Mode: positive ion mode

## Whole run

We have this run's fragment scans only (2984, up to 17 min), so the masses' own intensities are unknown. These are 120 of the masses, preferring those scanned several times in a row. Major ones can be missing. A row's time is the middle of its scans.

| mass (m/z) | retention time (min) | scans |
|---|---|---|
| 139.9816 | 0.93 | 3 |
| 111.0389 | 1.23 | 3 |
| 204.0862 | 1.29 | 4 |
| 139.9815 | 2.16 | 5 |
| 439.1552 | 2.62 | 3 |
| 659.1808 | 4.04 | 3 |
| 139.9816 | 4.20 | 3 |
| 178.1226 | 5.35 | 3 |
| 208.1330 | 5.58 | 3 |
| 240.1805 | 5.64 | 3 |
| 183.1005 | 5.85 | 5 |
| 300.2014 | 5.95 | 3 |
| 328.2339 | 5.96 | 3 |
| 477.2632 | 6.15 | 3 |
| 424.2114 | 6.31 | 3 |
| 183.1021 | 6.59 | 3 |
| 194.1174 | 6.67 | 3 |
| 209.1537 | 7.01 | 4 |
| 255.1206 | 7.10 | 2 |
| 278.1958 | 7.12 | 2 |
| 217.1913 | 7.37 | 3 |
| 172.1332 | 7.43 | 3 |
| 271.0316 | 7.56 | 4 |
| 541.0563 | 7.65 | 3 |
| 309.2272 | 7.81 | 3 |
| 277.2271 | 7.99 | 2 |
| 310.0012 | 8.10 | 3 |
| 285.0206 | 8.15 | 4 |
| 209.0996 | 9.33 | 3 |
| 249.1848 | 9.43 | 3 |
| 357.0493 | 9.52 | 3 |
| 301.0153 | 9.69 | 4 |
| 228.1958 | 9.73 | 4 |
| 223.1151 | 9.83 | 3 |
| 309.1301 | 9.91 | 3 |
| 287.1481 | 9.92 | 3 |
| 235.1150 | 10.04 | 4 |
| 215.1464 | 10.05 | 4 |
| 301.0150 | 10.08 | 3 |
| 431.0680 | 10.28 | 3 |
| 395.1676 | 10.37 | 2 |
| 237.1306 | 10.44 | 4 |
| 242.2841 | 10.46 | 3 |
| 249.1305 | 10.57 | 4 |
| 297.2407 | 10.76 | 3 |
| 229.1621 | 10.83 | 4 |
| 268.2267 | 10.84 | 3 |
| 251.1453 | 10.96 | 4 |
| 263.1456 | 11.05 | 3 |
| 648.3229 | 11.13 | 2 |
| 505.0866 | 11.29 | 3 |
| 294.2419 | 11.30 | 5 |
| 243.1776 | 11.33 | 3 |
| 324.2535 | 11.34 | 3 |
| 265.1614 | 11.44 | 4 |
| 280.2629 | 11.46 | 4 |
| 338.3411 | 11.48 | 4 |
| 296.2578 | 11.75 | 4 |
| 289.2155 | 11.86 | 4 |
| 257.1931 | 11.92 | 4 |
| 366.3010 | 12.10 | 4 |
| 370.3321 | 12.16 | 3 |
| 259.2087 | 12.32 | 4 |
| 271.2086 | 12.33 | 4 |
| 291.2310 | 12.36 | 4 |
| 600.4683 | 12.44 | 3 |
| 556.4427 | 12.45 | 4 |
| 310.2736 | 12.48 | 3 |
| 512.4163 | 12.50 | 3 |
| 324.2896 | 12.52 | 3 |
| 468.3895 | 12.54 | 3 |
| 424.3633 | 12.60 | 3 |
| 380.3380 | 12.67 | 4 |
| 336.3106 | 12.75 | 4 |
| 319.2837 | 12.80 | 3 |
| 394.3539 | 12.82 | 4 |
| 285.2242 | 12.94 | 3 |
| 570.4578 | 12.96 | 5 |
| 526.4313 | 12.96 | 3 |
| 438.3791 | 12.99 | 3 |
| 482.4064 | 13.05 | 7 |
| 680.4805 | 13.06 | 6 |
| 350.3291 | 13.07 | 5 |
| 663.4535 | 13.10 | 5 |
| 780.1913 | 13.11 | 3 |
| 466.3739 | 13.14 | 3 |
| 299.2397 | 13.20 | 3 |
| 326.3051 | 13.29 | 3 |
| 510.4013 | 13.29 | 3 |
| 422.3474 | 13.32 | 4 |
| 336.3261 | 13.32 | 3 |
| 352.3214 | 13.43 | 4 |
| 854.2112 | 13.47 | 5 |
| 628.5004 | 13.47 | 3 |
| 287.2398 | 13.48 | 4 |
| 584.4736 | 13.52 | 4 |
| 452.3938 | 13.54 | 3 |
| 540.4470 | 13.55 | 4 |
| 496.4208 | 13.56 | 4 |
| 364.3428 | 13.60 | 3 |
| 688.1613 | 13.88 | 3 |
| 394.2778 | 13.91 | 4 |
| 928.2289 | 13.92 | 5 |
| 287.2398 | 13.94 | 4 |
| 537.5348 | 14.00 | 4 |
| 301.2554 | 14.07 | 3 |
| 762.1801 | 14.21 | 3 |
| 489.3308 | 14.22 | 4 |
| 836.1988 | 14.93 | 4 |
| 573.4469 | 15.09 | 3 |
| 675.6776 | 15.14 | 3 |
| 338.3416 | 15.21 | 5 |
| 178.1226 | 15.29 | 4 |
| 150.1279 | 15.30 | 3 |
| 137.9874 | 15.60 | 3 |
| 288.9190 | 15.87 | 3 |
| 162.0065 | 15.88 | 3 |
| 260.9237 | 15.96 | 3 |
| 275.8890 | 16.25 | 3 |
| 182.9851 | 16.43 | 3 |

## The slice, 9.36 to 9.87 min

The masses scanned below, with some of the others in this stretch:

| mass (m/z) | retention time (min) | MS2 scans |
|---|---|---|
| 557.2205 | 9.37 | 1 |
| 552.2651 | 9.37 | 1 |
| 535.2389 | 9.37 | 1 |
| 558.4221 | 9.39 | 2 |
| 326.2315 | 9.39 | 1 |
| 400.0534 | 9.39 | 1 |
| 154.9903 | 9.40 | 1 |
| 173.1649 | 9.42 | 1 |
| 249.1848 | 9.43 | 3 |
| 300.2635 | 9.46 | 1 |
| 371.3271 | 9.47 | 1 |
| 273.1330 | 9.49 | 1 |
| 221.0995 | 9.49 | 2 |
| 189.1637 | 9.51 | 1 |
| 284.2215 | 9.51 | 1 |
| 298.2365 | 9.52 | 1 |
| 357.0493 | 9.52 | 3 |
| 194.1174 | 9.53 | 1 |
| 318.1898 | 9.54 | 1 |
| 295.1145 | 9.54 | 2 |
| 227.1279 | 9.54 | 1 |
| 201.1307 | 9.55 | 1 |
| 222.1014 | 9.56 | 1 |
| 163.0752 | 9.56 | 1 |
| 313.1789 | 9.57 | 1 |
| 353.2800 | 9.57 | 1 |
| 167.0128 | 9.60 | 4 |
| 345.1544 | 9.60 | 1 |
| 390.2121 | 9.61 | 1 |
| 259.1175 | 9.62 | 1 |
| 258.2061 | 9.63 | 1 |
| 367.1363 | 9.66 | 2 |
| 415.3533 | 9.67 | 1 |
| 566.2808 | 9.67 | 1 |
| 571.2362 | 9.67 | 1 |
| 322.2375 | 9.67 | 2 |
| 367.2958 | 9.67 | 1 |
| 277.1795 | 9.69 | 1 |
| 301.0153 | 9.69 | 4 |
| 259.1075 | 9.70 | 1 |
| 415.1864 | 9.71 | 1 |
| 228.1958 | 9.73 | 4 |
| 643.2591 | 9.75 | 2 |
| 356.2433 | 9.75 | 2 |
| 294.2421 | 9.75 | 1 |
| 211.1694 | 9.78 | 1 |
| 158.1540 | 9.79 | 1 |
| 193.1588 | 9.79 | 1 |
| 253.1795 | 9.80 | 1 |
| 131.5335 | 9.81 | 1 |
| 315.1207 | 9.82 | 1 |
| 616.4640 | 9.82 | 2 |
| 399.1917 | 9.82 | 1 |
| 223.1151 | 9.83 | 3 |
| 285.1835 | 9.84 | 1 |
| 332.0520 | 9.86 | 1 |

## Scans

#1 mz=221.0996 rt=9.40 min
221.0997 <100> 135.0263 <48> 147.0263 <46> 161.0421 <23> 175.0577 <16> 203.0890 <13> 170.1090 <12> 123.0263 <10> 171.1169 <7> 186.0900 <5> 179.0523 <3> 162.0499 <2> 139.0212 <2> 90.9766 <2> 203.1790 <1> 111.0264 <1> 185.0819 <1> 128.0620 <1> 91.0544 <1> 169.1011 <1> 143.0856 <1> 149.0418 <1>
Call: Ion formula C13H17OS+; adduct and structure open. Estimated probability 1.00.
Assigned peaks:
  221.0997 C13H17OS+ precursor
  203.0890 C13H15S+ (H2O lost)
  179.0523 C10H11OS+ (C3H6 lost)
  175.0577 C11H11S+ (C2H6O lost)
  171.1169 C13H15+ (H2OS lost)
  170.1090 C13H14+•
  161.0421 C10H9S+ (C3H8O lost)
  147.0263 C9H7S+ (C4H10O lost)
  135.0263 C8H7S+ (C5H10O lost)
  123.0263 C7H7S+ (C6H10O lost)

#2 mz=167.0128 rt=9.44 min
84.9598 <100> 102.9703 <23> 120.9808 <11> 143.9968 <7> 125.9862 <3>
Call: Likely inorganic or metal-containing ion. Estimated probability 0.80.

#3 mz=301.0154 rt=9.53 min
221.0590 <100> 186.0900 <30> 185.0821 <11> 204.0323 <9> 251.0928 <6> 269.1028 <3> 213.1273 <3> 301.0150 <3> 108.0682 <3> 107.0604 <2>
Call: Losses from the precursor: SO3 to 221.0590. Tentative formulas, best first: C10H10ClN4O3S+, score 0.27. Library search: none.

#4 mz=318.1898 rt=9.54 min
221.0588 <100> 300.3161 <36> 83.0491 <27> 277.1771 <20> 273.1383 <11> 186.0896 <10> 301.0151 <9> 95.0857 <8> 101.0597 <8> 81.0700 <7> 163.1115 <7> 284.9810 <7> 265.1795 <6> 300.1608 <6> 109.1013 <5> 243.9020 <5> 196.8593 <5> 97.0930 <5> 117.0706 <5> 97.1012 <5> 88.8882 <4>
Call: Low-mass fragments fit 109.1013 C8H13+, 95.0857 C7H11+, 81.0700 C6H9+. No formula scored well. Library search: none.

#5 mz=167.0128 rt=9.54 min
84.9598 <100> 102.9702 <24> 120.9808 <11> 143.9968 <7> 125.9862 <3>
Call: Likely inorganic or metal-containing ion. Estimated probability 0.80.

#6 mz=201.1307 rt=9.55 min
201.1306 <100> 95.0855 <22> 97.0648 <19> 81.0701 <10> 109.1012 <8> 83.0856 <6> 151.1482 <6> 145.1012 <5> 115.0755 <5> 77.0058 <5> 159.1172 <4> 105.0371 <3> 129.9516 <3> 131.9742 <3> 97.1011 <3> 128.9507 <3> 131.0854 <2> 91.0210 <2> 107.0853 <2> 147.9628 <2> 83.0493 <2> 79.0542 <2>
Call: Tentative composition C11H21OS+. Estimated probability 0.60.
Assigned peaks:
  201.1306 C11H21OS+ precursor
  151.1482 C11H19+ (H2OS lost)
  109.1012 C8H13+ (C3H8OS lost)
  107.0853 C8H11+
  105.0371 C4H9OS+ (C7H12 lost)
  97.1011 C7H13+
  97.0648 C6H9O+
  95.0855 C7H11+
  91.0210 C3H7OS+
  83.0856 C6H11+
  83.0493 C5H7O+
  81.0701 C6H9+
  79.0542 C6H7+
  77.0058 C2H5OS+

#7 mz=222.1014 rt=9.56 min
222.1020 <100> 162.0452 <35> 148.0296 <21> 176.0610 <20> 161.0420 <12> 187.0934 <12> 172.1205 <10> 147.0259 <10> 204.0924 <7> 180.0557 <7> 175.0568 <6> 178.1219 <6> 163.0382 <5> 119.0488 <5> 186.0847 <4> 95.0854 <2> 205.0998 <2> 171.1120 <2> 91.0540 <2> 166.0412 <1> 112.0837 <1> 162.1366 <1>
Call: Tentative composition C13H17OS+. The selected precursor is its M+1 isotope peak.

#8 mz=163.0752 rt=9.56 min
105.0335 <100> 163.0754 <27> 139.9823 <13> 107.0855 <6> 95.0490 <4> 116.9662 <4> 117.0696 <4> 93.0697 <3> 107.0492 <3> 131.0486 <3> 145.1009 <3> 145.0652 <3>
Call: Ion formula C10H11O2+; adduct and structure open. Estimated probability 1.00.
Assigned peaks:
  163.0754 C10H11O2+ precursor
  107.0855 C8H11+ (C2O2 lost)
  105.0335 C7H5O+ (C3H6O lost)

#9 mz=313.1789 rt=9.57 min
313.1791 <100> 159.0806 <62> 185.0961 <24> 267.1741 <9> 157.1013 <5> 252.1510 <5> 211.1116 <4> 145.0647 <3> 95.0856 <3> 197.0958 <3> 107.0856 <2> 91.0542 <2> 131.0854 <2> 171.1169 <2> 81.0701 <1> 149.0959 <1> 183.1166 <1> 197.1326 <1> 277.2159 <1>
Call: Ion formula C20H25O3+; adduct and structure open. Estimated probability 1.00. Class: Prenol lipids.
Assigned peaks:
  313.1791 C20H25O3+ precursor
  267.1741 C19H23O+ (CH2O2 lost)
  211.1116 C15H15O+
  197.0958 C14H13O+
  185.0961 C13H13O+
  159.0806 C11H11O+
  157.1013 C12H13+
  145.0647 C10H9O+
  95.0856 C7H11+

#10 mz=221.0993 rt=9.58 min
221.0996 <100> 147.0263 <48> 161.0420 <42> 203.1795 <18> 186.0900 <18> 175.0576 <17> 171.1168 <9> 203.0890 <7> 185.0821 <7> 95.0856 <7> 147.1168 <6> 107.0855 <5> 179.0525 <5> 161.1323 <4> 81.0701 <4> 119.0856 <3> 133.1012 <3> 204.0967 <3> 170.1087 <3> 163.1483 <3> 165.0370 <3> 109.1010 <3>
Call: C13H17OS+; most likely C13H16OS as [M+H]+. No structure assigned. Estimated probability 0.81.
Assigned peaks:
  221.0996 C13H17OS+ precursor
  203.0890 C13H15S+ (H2O lost)
  179.0525 C10H11OS+ (C3H6 lost)
  175.0576 C11H11S+ (C2H6O lost)
  171.1168 C13H15+ (H2OS lost)
  165.0370 C9H9OS+ (C4H8 lost)
  161.1323 C12H17+ (COS lost)
  161.0420 C10H9S+ (C3H8O lost)
  147.1168 C11H15+ (C2H2OS lost)
  147.0263 C9H7S+ (C4H10O lost)
  133.1012 C10H13+ (C3H4OS lost)
  119.0856 C9H11+
  109.1010 C8H13+
  107.0855 C8H11+
  95.0856 C7H11+
  81.0701 C6H9+

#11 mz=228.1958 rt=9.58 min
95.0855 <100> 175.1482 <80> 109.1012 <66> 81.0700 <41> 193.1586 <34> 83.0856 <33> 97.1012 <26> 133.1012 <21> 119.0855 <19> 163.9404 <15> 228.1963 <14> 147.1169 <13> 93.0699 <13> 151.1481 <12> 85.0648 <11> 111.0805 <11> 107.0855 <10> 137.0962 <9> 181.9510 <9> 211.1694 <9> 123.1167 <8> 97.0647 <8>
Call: Ion formula C13H26NO2+; adduct and structure open. Estimated probability 1.00. Class: Fatty Acyls.
Assigned peaks:
  228.1963 C13H26NO2+ precursor
  211.1694 C13H23O2+ (NH3 lost)
  193.1586 C13H21O+ (H2O + NH3 lost)
  175.1482 C13H19+ (2 H2O + NH3 lost)
  151.1481 C11H19+ (C2H7NO2 lost)
  147.1169 C11H15+
  133.1012 C10H13+
  123.1167 C9H15+
  119.0855 C9H11+
  111.0805 C7H11O+
  109.1012 C8H13+
  107.0855 C8H11+
  97.1012 C7H13+
  97.0647 C6H9O+
  95.0855 C7H11+
  93.0699 C7H9+
  85.0648 C5H9O+
  83.0856 C6H11+
  81.0700 C6H9+

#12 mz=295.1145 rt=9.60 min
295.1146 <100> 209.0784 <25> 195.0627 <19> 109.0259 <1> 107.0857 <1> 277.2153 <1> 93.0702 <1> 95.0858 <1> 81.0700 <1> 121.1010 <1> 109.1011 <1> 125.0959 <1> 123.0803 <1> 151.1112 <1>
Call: C13H20NaO6+; most likely C13H20O6 as [M+Na]+. No structure assigned. Estimated probability 0.98.
Possible structures for C13H20O6 [M+Na]+ (probability):
  CCC1CC(=O)OC(C)CC(=O)OC(C)CC(=O)O1 (0.17)
  CC1CCC(=O)OC(C)CC(=O)OC(C)CC(=O)O1 (in silico) (0.11)
  none of these (0.72)
Assigned peaks:
  295.1146 C13H20NaO6+ precursor
  209.0784 C9H14NaO4+ (C4H6O2 lost)
  195.0627 C8H12NaO4+
  109.0259 C4H6NaO2+
  107.0857 C8H11+
  95.0858 C7H11+
  93.0702 C7H9+

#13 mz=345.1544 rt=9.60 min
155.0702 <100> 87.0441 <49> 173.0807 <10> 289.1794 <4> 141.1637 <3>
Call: Ion formula C16H25O8+; adduct and structure open. Estimated probability 0.96.
Assigned peaks:
  173.0807 C8H13O4+
  155.0702 C8H11O3+
  87.0441 C4H7O2+

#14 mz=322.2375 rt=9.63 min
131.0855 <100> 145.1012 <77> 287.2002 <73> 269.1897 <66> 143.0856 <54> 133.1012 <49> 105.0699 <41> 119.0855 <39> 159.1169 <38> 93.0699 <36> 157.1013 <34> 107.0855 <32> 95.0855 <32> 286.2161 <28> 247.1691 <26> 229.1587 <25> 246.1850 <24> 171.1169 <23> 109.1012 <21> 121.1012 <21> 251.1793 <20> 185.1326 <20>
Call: Ion formula C19H32NO3+; adduct and structure open. Estimated probability 0.99.
Assigned peaks:
  287.2002 C19H27O2+ (H2O + NH3 lost)
  286.2161 C19H28NO+ (2 H2O lost)
  269.1897 C19H25O+ (2 H2O + NH3 lost)
  251.1793 C19H23+
  247.1691 C16H23O2+ (C3H9NO lost)
  246.1850 C16H24NO+ (C3H8O2 lost)
  229.1587 C16H21O+
  171.1169 C13H15+
  159.1169 C12H15+
  157.1013 C12H13+
  145.1012 C11H13+
  143.0856 C11H11+
  133.1012 C10H13+
  131.0855 C10H11+
  121.1012 C9H13+
  119.0855 C9H11+
  109.1012 C8H13+
  107.0855 C8H11+
  105.0699 C8H9+
  95.0855 C7H11+
  93.0699 C7H9+

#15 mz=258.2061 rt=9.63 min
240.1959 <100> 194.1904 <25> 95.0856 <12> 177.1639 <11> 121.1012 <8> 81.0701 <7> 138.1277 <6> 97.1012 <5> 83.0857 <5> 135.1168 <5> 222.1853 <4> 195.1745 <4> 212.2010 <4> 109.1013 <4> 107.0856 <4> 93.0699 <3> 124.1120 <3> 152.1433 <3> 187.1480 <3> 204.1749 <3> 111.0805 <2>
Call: C14H28NO3+; most likely C14H27NO3 as [M+H]+. No structure assigned. Estimated probability 1.00. Class: Fatty Acyls.
Possible structures for C14H27NO3 [M+H]+ (probability):
  14-amino-14-oxotetradecanoic acid, NC(=O)CCCCCCCCCCCCC(=O)O (in silico) (0.12)
  14-amino-7-oxotetradecanoic acid, NCCCCCCCC(=O)CCCCCC(=O)O (0.06)
  none of these (0.82)
Assigned peaks:
  240.1959 C14H26NO2+ (H2O lost)
  222.1853 C14H24NO+ (2 H2O lost)
  212.2010 C13H26NO+ (CH2O2 lost)
  195.1745 C13H23O+ (CH5NO2 lost)
  194.1904 C13H24N+ (CH2O2 + H2O lost)
  177.1639 C13H21+
  138.1277 C9H16N+
  135.1168 C10H15+
  121.1012 C9H13+
  109.1013 C8H13+
  107.0856 C8H11+
  97.1012 C7H13+
  95.0856 C7H11+
  83.0857 C6H11+
  81.0701 C6H9+

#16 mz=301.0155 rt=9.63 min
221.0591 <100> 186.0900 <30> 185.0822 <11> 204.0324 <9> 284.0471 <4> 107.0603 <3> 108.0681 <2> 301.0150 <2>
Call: Losses from the precursor: SO3 to 221.0591. Tentative formulas, best first: C10H10ClN4O3S+, score 0.28. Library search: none.

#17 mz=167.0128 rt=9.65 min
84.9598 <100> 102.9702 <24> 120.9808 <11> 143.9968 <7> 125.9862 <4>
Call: Likely inorganic or metal-containing ion. Estimated probability 0.80.

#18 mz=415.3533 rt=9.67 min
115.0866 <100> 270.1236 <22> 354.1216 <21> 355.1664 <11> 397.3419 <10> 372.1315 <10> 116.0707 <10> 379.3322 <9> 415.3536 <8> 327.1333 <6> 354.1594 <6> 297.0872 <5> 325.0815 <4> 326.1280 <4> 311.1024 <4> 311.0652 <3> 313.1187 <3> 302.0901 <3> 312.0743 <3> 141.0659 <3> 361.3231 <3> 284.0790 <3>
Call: C23H47N2O4+; most likely C23H46N2O4 as [M+H]+. No structure assigned. Estimated probability 0.89.
Possible structures for C23H46N2O4 [M+H]+ (probability):
  3-hydroxyoctadecanoyl ornithine, CCCCCCCCCCCCCCCC(O)CC(=O)NC(CCCN)C(=O)O (0.09)
  CCCCCCCCCCCCCCC(O)CC(=O)NC(CCCCN)C(=O)O (0.04)
  none of these (0.87)
Assigned peaks:
  415.3536 C23H47N2O4+ precursor
  397.3419 C23H45N2O3+ (H2O lost)
  379.3322 C23H43N2O2+ (2 H2O lost)
  116.0707 C5H10NO2+
  115.0866 C5H11N2O+

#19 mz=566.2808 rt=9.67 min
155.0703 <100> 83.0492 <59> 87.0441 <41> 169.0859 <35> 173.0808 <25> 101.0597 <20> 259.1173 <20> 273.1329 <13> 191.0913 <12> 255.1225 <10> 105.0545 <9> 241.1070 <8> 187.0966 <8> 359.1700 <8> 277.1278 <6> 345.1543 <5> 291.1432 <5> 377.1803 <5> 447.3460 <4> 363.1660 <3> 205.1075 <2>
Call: C25H44NO13+; most likely C25H40O13 as [M+NH4]+. No structure assigned. Estimated probability 1.00. Class: Carboxylic acids and derivatives.
Assigned peaks:
  377.1803 C17H29O9+
  359.1700 C17H27O8+
  345.1543 C16H25O8+
  291.1432 C13H23O7+
  277.1278 C12H21O7+
  273.1329 C13H21O6+
  259.1173 C12H19O6+
  255.1225 C13H19O5+
  241.1070 C12H17O5+
  191.0913 C8H15O5+
  187.0966 C9H15O4+
  173.0808 C8H13O4+
  169.0859 C9H13O3+
  155.0703 C8H11O3+
  105.0545 C4H9O3+
  101.0597 C5H9O2+
  87.0441 C4H7O2+
  83.0492 C5H7O+

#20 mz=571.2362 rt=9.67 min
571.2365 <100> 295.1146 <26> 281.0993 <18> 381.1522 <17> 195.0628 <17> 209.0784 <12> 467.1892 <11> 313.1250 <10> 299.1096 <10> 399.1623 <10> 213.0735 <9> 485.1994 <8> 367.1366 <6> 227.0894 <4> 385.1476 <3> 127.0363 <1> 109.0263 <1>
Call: Appears at about the same time as scan 19, and together they fit one molecule, C25H40O13, as [M+NH4]+ there and [M+Na]+ here. That would make the ion C25H40NaO13+.
Possible structures for C25H40O13 [M+Na]+ (probability):
  COC(=O)CC(C)OC(=O)CC(C)OC(=O)CC(C)OC(=O)CC(C)OC(=O)CC(C)OC(=O)CC(C)O (in silico) (0.08)
  CCC(O)C(=O)OC(CC)C(=O)OC(CC)C(=O)OC(CC)C(=O)OC(CC)C(=O)OC(CC)C(=O)OC (0.05)
  none of these (0.87)
Assigned peaks:
  571.2365 C25H40NaO13+ precursor
  399.1623 C17H28NaO9+
  313.1250 C13H22NaO7+
  299.1096 C12H20NaO7+
  295.1146 C13H20NaO6+
  281.0993 C12H18NaO6+
  227.0894 C9H16NaO5+
  213.0735 C8H14NaO5+
  209.0784 C9H14NaO4+
  195.0628 C8H12NaO4+

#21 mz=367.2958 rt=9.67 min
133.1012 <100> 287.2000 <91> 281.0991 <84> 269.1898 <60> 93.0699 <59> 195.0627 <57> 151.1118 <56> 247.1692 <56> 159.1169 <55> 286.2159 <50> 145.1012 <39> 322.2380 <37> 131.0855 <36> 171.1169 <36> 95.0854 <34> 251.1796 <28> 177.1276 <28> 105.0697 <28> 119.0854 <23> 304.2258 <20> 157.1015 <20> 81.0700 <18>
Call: Losses from the precursor: C2H7N to 322.2380. Low-mass fragments fit 159.1169 C12H15+, 157.1015 C12H13+, 145.1012 C11H13+, 133.1012 C10H13+, 131.0855 C10H11+, 119.0854 C9H11+, 105.0697 C8H9+, 95.0854 C7H11+, 93.0699 C7H9+, 81.0700 C6H9+. No formula scored well. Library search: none.

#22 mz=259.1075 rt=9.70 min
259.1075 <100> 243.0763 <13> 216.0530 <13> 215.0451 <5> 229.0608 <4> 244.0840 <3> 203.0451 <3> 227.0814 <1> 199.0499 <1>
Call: Tentative composition C14H15N2O3+. Estimated probability 0.66.
Assigned peaks:
  259.1075 C14H15N2O3+ precursor
  244.0840 C13H12N2O3+•
  243.0763 C13H11N2O3+ (CH4 lost)
  229.0608 C12H9N2O3+ (C2H6 lost)
  227.0814 C13H11N2O2+ (CH4O lost)
  216.0530 C11H8N2O3+•
  215.0451 C11H7N2O3+ (C3H8 lost)
  203.0451 C10H7N2O3+ (C4H8 lost)
  199.0499 C11H7N2O2+ (C3H8O lost)

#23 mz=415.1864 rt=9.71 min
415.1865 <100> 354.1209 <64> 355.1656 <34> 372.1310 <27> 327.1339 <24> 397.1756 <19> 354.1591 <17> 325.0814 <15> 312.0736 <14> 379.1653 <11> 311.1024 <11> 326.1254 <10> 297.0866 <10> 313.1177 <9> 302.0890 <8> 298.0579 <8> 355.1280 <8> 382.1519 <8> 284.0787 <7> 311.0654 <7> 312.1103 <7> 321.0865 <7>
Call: C22H27N2O6+; most likely C22H26N2O6 as [M+H]+. No structure assigned. Estimated probability 0.76.
Assigned peaks:
  415.1865 C22H27N2O6+ precursor
  397.1756 C22H25N2O5+ (H2O lost)
  382.1519 C21H22N2O5+•
  379.1653 C22H23N2O4+ (2 H2O lost)
  372.1310 C19H20N2O6+•
  355.1656 C20H23N2O4+ (C2H4O2 lost)
  355.1280 C19H19N2O5+ (C3H8O lost)
  354.1591 C20H22N2O4+•
  354.1209 C19H18N2O5+•
  327.1339 C18H19N2O4+ (C4H8O2 lost)
  326.1254 C18H18N2O4+•
  313.1177 C17H17N2O4+
  312.1103 C17H16N2O4+•
  312.0736 C16H12N2O5+•
  311.1024 C17H15N2O4+
  302.0890 C15H14N2O5+•
  298.0579 C15H10N2O5+•
  297.0866 C16H13N2O4+
  284.0787 C15H12N2O4+•

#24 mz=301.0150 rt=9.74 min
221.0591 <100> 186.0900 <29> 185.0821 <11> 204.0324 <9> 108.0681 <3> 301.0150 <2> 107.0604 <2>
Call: Losses from the precursor: SO3 to 221.0591. Tentative formulas, best first: C10H10ClN4O3S+, score 0.14. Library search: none.

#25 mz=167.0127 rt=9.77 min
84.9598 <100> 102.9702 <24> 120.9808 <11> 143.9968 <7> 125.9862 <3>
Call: Likely inorganic or metal-containing ion. Estimated probability 0.80.

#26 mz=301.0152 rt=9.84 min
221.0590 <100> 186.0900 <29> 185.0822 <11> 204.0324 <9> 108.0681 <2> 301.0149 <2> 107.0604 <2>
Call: Losses from the precursor: SO3 to 221.0590. Tentative formulas, best first: C10H10ClN4O3S+, score 0.31. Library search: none.

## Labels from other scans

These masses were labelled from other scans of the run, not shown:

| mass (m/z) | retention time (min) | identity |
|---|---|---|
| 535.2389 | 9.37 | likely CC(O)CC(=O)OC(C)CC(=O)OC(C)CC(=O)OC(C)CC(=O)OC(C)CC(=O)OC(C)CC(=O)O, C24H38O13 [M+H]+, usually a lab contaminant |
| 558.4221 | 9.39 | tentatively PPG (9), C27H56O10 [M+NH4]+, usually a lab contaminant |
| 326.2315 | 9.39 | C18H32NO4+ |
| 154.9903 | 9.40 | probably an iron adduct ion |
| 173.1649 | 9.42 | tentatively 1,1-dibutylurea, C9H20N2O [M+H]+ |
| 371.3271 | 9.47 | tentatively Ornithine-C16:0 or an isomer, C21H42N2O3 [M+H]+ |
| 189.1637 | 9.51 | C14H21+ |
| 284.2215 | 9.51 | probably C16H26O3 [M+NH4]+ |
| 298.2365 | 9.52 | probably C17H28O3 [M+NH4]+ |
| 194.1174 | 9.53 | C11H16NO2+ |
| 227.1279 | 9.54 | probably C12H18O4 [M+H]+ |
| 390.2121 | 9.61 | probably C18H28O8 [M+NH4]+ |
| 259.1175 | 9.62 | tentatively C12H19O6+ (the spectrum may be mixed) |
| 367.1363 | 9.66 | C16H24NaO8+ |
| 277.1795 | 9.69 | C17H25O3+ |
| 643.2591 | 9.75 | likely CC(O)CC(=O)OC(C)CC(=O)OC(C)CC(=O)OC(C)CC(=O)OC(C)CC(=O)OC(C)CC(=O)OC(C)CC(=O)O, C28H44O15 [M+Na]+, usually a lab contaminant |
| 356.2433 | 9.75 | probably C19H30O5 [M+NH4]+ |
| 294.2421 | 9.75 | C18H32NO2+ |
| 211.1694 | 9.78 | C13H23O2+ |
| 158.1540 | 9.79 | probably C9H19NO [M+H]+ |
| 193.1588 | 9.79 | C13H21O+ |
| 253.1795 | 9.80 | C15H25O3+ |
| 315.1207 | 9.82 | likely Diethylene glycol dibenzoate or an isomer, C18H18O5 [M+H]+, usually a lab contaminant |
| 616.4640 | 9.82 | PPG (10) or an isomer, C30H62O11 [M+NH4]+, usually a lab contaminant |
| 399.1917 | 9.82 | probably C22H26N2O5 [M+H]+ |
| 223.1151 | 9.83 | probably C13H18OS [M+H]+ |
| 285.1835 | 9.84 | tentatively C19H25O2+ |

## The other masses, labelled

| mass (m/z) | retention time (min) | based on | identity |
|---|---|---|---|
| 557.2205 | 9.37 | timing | probably [M+Na]+ of the molecule that gives 535.2389 (C24H38O13), usually a lab contaminant |
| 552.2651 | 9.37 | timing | probably [M+NH4]+ of the molecule that gives 535.2389 (C24H38O13), usually a lab contaminant |
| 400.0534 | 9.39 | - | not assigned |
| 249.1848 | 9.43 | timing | probably [M+H-H2O]+ of the molecule that gives 284.2215 (C16H26O3) |
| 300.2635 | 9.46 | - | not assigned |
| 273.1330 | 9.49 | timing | probably [M+H]+ of the molecule that gives 295.1145 (C13H20O6) |
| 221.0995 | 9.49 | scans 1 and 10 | probably C13H16OS [M+H]+ |
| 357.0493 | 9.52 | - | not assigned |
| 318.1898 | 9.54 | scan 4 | not assigned |
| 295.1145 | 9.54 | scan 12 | probably C13H20O6 [M+Na]+ |
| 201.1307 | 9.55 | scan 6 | tentatively C11H21OS+ |
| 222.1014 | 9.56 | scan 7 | perhaps an isotope peak of C13H17OS+ |
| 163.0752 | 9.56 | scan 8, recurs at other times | C10H11O2+ (perhaps background, or a peak's tail) |
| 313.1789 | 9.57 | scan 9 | C20H25O3+ |
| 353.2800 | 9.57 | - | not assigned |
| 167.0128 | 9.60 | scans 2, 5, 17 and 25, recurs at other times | probably an inorganic or metal-containing ion (perhaps background, or a peak's tail) |
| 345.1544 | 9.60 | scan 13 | C16H25O8+ |
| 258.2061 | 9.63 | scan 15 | probably C14H27NO3 [M+H]+ |
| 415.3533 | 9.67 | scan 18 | probably C23H46N2O4 [M+H]+ |
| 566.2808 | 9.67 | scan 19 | probably C25H40O13 [M+NH4]+ |
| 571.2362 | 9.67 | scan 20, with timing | probably [M+Na]+ of the molecule that gives 566.2808 (C25H40O13) |
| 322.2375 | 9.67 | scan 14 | C19H32NO3+ |
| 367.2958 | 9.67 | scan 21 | not assigned |
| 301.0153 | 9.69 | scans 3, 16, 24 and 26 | not assigned |
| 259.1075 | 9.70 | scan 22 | tentatively C14H15N2O3+ |
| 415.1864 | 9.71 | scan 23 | probably C22H26N2O6 [M+H]+ |
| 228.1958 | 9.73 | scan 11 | C13H26NO2+ |
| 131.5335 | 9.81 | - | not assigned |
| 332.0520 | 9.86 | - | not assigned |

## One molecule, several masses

- At 9.37 min, 3 masses probably come from one molecule, likely CC(O)CC(=O)OC(C)CC(=O)OC(C)CC(=O)OC(C)CC(=O)OC(C)CC(=O)OC(C)CC(=O)O (C24H38O13), usually a lab contaminant: 535.2389 [M+H]+, 557.2205 [M+Na]+ and 552.2651 [M+NH4]+.
- At 9.51 min, 2 masses probably come from one molecule, C16H26O3: 284.2215 [M+NH4]+ and 249.1848 [M+H-H2O]+.
- At 9.54 min, 2 masses probably come from one molecule, C13H20O6: 295.1145 [M+Na]+ and 273.1330 [M+H]+.
- At 9.67 min, 2 masses probably come from one molecule, C25H40O13: 566.2808 [M+NH4]+ and 571.2362 [M+Na]+.